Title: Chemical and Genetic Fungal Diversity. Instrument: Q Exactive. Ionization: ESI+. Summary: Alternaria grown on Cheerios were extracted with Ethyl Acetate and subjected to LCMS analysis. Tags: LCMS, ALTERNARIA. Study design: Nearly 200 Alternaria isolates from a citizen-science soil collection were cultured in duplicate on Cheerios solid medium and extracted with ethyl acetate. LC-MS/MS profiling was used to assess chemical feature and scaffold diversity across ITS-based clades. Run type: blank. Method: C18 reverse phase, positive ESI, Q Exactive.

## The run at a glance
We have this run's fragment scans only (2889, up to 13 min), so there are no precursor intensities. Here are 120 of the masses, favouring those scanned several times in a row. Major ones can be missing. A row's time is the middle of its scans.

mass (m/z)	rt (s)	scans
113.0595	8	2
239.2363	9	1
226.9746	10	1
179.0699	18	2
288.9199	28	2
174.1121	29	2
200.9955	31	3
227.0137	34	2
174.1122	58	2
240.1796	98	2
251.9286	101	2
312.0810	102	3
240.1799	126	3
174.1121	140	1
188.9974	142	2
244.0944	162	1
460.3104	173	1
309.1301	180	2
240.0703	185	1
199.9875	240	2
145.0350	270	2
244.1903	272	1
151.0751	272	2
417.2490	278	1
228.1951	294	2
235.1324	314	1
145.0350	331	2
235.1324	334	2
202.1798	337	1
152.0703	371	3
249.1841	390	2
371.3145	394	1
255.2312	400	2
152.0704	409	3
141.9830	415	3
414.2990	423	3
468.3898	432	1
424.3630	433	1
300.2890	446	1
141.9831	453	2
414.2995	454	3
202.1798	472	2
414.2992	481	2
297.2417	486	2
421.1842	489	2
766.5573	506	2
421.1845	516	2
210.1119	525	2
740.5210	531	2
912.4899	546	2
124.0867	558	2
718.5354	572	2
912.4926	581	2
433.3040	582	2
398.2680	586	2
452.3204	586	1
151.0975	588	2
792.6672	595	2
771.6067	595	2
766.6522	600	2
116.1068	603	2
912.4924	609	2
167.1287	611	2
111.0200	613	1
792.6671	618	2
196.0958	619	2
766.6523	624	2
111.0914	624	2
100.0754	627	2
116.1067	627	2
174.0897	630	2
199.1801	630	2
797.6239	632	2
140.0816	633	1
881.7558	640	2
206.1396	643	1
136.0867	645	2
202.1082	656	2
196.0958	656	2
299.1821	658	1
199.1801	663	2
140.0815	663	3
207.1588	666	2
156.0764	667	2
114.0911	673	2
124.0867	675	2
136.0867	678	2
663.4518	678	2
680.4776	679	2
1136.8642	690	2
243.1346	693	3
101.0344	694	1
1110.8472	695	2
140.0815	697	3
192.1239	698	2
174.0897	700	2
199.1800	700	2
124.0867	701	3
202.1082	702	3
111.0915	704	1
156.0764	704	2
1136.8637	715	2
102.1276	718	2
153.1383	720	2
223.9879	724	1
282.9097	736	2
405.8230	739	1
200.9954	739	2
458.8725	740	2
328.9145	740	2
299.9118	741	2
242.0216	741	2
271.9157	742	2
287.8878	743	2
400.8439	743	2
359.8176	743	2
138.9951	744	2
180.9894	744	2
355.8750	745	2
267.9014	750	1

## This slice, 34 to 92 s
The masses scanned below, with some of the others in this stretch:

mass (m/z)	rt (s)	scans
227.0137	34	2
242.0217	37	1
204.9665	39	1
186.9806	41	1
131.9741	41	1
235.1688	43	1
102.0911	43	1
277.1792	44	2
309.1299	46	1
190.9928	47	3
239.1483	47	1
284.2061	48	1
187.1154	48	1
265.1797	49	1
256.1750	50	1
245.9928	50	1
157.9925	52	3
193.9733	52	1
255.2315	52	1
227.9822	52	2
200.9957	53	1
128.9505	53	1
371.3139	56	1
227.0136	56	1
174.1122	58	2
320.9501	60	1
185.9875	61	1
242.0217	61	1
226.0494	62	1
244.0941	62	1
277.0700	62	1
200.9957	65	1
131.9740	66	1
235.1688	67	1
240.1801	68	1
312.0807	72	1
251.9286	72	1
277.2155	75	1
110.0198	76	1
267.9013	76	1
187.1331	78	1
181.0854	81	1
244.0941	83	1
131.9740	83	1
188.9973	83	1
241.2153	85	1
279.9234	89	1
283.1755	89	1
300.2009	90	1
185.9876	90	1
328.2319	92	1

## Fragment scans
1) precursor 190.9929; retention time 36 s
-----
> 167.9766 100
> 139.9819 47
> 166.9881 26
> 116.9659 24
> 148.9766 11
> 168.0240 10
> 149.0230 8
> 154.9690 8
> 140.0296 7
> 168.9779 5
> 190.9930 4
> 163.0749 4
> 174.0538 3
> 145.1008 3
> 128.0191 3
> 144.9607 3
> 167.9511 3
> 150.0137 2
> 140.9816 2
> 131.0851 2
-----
Likely inorganic or metal-containing ion.

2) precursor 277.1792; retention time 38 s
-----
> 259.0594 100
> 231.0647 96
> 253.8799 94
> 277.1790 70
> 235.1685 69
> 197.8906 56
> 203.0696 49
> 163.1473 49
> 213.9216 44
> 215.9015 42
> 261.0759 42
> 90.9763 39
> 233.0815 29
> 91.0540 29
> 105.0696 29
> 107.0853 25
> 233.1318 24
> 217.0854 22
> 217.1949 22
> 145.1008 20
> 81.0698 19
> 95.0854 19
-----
Best ion formula, uncertain: C17H25O3+. Some main peaks are unassigned, so the spectrum may be mixed.

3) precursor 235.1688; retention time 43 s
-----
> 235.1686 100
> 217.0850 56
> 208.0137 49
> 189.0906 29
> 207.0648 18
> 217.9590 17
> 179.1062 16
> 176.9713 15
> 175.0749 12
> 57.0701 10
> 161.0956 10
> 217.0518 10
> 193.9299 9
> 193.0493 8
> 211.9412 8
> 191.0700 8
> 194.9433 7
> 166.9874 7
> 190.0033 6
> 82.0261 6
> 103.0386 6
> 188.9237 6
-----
The ion is C15H23O2+. A better scan would help confirm this.

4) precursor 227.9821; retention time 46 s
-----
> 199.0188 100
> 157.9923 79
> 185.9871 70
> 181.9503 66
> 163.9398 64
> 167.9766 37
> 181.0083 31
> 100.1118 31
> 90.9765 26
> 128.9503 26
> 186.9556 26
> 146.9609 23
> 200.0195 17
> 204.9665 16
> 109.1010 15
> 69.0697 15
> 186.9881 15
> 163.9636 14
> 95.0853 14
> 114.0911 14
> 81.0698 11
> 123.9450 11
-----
Likely iron adduct ion: FeC6H8N2O4+.

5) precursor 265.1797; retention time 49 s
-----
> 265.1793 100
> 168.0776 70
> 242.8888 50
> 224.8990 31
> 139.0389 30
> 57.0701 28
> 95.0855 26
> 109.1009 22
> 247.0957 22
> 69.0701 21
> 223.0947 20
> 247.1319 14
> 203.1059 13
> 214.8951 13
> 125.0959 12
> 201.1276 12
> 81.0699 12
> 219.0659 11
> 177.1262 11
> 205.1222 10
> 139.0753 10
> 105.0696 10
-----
The ion is C16H25O3+.
Fragment ions: m/z 265.1793 precursor | m/z 205.1222 C13H17O2+ (C3H8O lost) | m/z 203.1059 C13H15O2+ | m/z 201.1276 C14H17O+ | m/z 177.1262 C12H17O+ (C4H8O2 lost) | m/z 168.0776 C9H12O3+• | m/z 139.0753 C8H11O2+ (C8H14O lost) | m/z 139.0389 C7H7O3+ (C9H18 lost) | m/z 125.0959 C8H13O+ (C8H12O2 lost) | m/z 109.1009 C8H13+ (C8H12O3 lost) | m/z 105.0696 C8H9+ (C8H16O3 lost) | m/z 95.0855 C7H11+ (C9H14O3 lost) | m/z 81.0699 C6H9+ (C10H16O3 lost) | m/z 69.0701 C5H9+ (C11H16O3 lost) | m/z 57.0701 C4H9+

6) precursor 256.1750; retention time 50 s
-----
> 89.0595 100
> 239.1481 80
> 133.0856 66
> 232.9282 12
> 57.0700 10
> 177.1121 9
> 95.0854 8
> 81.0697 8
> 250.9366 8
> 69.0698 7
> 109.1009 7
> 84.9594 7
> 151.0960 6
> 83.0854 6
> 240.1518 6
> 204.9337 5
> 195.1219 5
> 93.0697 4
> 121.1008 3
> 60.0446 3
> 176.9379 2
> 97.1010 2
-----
Likely pentaethylene glycol, OCCOCCOCCOCCOCCO (C10H22O6, [M+NH4]+). Likely class: Organooxygen compounds.
Fragment ions: m/z 239.1481 C10H23O6+ (NH3 lost) | m/z 195.1219 C8H19O5+ (piece *OCCOCCOCCOCCO) | m/z 177.1121 C8H17O4+ (piece *CCOCCOCCOCCO) | m/z 151.0960 C6H15O4+ (piece *OCCOCCOCCO) | m/z 133.0856 C6H13O3+ (piece *CCOCCOCCO) | m/z 109.1009 C8H13+ | m/z 95.0854 C7H11+ | m/z 93.0697 C7H9+ | m/z 89.0595 C4H9O2+ (piece *CCOCCO) | m/z 83.0854 C6H11+ | m/z 81.0697 C6H9+ | m/z 69.0698 C5H9+ | m/z 57.0700 C4H9+
Structure candidates for C10H22O6 [M+NH4]+, most likely first: 0.87 pentaethylene glycol, OCCOCCOCCOCCOCCO | 0.13 none of these

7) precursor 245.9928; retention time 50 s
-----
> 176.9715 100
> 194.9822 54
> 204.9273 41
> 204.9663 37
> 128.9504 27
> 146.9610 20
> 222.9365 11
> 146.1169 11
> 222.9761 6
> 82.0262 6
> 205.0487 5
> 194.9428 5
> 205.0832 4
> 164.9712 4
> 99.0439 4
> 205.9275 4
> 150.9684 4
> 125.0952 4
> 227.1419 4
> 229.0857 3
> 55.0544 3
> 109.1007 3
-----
Likely inorganic or metal-containing ion.

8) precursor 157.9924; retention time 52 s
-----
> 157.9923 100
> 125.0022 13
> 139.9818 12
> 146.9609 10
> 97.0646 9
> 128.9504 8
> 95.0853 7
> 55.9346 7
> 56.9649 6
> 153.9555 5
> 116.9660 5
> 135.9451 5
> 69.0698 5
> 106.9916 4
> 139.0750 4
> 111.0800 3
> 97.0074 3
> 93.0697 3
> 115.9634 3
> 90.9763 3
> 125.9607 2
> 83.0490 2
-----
Losses from the precursor: H2O to 139.9818.

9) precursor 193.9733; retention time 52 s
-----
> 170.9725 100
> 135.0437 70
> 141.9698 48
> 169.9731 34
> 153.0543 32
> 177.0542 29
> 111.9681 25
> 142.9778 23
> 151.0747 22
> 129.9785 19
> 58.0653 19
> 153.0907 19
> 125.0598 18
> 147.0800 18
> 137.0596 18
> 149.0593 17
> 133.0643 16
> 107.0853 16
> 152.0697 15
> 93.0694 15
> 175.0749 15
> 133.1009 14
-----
No annotation.

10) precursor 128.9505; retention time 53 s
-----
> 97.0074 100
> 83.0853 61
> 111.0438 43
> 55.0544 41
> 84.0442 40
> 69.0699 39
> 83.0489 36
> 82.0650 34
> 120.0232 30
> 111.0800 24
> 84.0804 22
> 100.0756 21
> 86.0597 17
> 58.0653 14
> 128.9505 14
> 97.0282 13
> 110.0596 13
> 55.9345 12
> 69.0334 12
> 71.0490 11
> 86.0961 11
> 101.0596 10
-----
Unknown.

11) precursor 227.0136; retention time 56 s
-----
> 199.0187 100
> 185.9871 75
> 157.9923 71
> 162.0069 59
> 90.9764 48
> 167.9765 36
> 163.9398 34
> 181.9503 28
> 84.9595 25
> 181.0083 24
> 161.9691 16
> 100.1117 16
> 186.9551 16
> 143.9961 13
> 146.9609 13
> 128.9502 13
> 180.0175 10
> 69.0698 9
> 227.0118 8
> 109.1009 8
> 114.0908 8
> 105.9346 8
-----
Losses from the precursor: CO to 199.0187, CH2O2 to 181.0083.

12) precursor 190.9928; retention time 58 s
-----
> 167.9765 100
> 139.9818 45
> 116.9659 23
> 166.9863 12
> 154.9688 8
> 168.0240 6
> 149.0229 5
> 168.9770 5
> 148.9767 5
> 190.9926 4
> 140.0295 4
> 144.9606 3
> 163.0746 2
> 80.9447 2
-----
Likely inorganic or metal-containing ion.

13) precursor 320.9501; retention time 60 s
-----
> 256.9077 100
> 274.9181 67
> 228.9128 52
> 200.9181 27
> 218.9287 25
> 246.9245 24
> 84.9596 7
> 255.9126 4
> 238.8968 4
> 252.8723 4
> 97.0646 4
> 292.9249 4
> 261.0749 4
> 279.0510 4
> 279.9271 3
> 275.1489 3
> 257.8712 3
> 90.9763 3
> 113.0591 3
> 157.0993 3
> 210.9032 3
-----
Likely inorganic or metal-containing ion.

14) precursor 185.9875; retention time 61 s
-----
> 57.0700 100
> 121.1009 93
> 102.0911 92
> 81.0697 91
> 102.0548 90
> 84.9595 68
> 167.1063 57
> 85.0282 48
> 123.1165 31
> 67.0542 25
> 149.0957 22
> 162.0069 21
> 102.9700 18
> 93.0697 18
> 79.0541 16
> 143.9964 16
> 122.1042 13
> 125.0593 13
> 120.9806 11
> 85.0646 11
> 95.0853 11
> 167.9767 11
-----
Losses from the precursor: H2O to 167.9767.

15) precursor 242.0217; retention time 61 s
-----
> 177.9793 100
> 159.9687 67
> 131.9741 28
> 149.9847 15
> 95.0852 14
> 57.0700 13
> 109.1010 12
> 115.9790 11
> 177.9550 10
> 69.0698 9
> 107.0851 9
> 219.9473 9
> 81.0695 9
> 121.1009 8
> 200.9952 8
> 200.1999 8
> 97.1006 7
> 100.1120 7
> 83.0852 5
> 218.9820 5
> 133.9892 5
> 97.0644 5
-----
No confident match or formula.

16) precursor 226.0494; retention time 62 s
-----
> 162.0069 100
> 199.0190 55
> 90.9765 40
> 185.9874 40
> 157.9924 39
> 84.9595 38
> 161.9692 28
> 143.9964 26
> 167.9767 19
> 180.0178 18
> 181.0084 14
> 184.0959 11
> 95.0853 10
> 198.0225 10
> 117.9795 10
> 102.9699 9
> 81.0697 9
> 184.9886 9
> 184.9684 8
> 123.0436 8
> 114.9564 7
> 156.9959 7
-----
Not annotated.

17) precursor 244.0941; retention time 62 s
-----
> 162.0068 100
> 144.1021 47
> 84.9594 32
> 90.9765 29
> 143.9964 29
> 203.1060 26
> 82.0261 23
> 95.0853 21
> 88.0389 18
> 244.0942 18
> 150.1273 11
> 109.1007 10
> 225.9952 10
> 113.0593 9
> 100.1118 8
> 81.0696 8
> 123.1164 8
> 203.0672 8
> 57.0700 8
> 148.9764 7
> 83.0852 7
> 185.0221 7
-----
The ion is C12H15NNaO3+. This ion alone may not settle the call.

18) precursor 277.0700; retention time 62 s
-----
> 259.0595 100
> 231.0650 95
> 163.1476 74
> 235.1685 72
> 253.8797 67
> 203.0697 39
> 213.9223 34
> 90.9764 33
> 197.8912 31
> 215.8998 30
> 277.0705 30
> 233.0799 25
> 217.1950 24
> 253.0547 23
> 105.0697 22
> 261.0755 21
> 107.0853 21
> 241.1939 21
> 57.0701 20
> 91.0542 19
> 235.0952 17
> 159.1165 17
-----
Likely formula C14H12O6 ([M+H]+, ion C14H13O6+).

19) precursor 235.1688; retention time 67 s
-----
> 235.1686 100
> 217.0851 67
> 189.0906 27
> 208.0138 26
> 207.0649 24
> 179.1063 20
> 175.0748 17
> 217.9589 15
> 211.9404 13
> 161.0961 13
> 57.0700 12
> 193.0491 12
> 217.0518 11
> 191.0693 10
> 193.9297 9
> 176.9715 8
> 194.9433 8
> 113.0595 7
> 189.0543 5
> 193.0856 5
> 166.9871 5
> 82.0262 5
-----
The ion is C15H23O2+. A better scan would help confirm this.

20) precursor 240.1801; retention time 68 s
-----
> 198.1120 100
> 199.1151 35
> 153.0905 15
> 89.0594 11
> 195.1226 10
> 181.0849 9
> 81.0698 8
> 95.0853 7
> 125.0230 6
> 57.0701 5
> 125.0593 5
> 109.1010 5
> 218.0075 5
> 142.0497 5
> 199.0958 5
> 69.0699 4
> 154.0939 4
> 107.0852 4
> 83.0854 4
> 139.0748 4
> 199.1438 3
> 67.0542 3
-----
Best ion formula, uncertain: C10H26NO5+. A better scan would help confirm this. Some main peaks are unassigned, so the spectrum may be mixed.

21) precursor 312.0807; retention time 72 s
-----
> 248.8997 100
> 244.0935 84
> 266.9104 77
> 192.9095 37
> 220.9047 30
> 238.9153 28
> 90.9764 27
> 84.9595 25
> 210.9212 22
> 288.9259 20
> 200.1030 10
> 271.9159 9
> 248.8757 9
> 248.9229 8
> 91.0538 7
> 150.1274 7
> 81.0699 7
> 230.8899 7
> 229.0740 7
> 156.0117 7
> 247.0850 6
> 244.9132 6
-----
Low-mass fragments fit 91.0538 C7H7+, 81.0699 C6H9+.

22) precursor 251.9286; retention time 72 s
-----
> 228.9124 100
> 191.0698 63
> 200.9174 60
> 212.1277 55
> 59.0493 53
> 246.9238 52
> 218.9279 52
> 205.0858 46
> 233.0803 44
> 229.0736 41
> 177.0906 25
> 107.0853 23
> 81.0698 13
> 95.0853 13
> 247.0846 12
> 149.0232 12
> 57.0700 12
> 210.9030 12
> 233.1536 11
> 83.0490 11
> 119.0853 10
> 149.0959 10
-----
No annotation.

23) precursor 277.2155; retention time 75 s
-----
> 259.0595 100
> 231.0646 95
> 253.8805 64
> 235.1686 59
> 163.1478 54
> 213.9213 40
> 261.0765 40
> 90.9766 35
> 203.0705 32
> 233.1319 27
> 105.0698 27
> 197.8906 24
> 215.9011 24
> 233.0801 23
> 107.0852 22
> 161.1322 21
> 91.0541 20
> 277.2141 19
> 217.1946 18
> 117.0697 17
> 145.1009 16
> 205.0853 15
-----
Best ion formula, uncertain: C18H29O2+. Some main peaks are unassigned, so the spectrum may be mixed.

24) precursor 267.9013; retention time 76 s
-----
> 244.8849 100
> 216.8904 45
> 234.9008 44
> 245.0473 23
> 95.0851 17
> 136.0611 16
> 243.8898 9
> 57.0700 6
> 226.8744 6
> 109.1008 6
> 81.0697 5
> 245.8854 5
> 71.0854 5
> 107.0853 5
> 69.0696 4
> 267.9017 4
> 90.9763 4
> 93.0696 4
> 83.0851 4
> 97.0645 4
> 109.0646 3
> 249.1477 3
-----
Likely inorganic or metal-containing ion.

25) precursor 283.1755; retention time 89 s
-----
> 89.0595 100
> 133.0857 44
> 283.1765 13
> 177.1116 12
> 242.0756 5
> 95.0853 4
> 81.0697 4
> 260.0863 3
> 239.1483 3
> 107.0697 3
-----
[M+H]+ of Hexaethylene glycol (C12H26O7); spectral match. OCCOCCOCCOCCOCCOCCO A positional isomer or stereoisomer could give the same spectrum.
Fragment ions: m/z 283.1765 precursor | m/z 239.1483 C10H23O6+ (C2H4O lost) | m/z 177.1116 C8H17O4+ (piece *CCOCCOCCOCCO) | m/z 133.0857 C6H13O3+ (piece *CCOCCOCCO) | m/z 89.0595 C4H9O2+ (piece *CCOCCO)

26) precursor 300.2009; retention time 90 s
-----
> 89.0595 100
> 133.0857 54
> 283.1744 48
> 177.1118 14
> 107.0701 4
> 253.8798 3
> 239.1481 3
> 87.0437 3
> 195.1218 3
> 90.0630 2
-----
Appears at about the same time as scan 25, and together they fit one molecule, C12H26O7, as [M+H]+ there and [M+NH4]+ here. Hexaethylene glycol, OCCOCCOCCOCCOCCOCCO; C12H26O7, [M+NH4]+. No standard was run.
Fragment ions: m/z 283.1744 C12H27O7+ (NH3 lost) | m/z 133.0857 C6H13O3+ (piece *CCOCCOCCO) | m/z 89.0595 C4H9O2+ (piece *CCOCCO)
Structure candidates for C12H26O7 [M+NH4]+, most likely first: 0.94 Hexaethylene glycol, OCCOCCOCCOCCOCCOCCO | 0.06 none of these

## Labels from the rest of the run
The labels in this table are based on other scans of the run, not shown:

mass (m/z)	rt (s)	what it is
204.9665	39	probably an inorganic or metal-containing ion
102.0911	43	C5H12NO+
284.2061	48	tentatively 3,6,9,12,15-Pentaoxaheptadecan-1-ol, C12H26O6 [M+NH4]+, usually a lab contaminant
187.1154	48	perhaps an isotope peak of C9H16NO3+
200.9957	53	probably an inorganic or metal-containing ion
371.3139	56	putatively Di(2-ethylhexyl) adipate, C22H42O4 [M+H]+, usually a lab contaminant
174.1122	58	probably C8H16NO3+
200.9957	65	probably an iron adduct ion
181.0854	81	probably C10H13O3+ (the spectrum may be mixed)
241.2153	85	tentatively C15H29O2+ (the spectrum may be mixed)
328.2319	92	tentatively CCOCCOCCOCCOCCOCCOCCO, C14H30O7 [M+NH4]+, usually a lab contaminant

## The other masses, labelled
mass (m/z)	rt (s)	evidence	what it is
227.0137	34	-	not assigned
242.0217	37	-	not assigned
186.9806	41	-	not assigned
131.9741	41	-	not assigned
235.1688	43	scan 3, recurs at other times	probably C15H23O2+ (perhaps background, or a peak's tail)
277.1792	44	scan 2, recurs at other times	tentatively C17H25O3+ (the spectrum may be mixed) (perhaps background, or a peak's tail)
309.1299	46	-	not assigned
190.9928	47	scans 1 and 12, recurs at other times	probably an inorganic or metal-containing ion (perhaps background, or a peak's tail)
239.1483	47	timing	probably [M+H]+ of the molecule that gives 256.1750 (likely pentaethylene glycol), usually a lab contaminant
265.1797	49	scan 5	C16H25O3+
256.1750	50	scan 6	likely pentaethylene glycol, C10H22O6 [M+NH4]+, usually a lab contaminant
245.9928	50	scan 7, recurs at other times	probably an inorganic or metal-containing ion (perhaps background, or a peak's tail)
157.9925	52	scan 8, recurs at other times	not assigned (perhaps background, or a peak's tail)
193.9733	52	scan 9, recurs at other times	not assigned (perhaps background, or a peak's tail)
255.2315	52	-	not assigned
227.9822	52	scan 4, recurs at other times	probably an iron adduct ion (perhaps background, or a peak's tail)
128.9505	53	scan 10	not assigned
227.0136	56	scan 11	not assigned
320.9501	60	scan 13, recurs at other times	probably an inorganic or metal-containing ion (perhaps background, or a peak's tail)
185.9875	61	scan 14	not assigned
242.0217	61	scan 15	not assigned
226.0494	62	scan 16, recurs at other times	not assigned (perhaps background, or a peak's tail)
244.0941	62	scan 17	probably C12H15NNaO3+
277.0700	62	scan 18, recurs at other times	probably C14H12O6 [M+H]+ (perhaps background, or a peak's tail)
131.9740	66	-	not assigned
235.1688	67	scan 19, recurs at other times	probably C15H23O2+ (perhaps background, or a peak's tail)
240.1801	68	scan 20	tentatively C10H26NO5+ (the spectrum may be mixed)
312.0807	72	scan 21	not assigned
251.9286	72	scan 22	not assigned
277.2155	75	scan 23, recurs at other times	tentatively C18H29O2+ (the spectrum may be mixed) (perhaps background, or a peak's tail)
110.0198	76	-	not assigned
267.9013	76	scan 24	probably an inorganic or metal-containing ion
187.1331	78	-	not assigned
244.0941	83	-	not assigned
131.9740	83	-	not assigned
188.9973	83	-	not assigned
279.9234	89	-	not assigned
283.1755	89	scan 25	putatively Hexaethylene glycol, C12H26O7 [M+H]+, usually a lab contaminant
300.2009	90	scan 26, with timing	probably [M+NH4]+ of the molecule that gives 283.1755 (putatively Hexaethylene glycol), usually a lab contaminant
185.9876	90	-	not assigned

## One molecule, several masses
- At 50 s, 2 masses probably come from one molecule, likely pentaethylene glycol (C10H22O6), usually a lab contaminant: 256.1750 [M+NH4]+ and 239.1483 [M+H]+.
- At 89 s, 2 masses probably come from one molecule, putatively Hexaethylene glycol (C12H26O7), usually a lab contaminant: 283.1755 [M+H]+ and 300.2009 [M+NH4]+.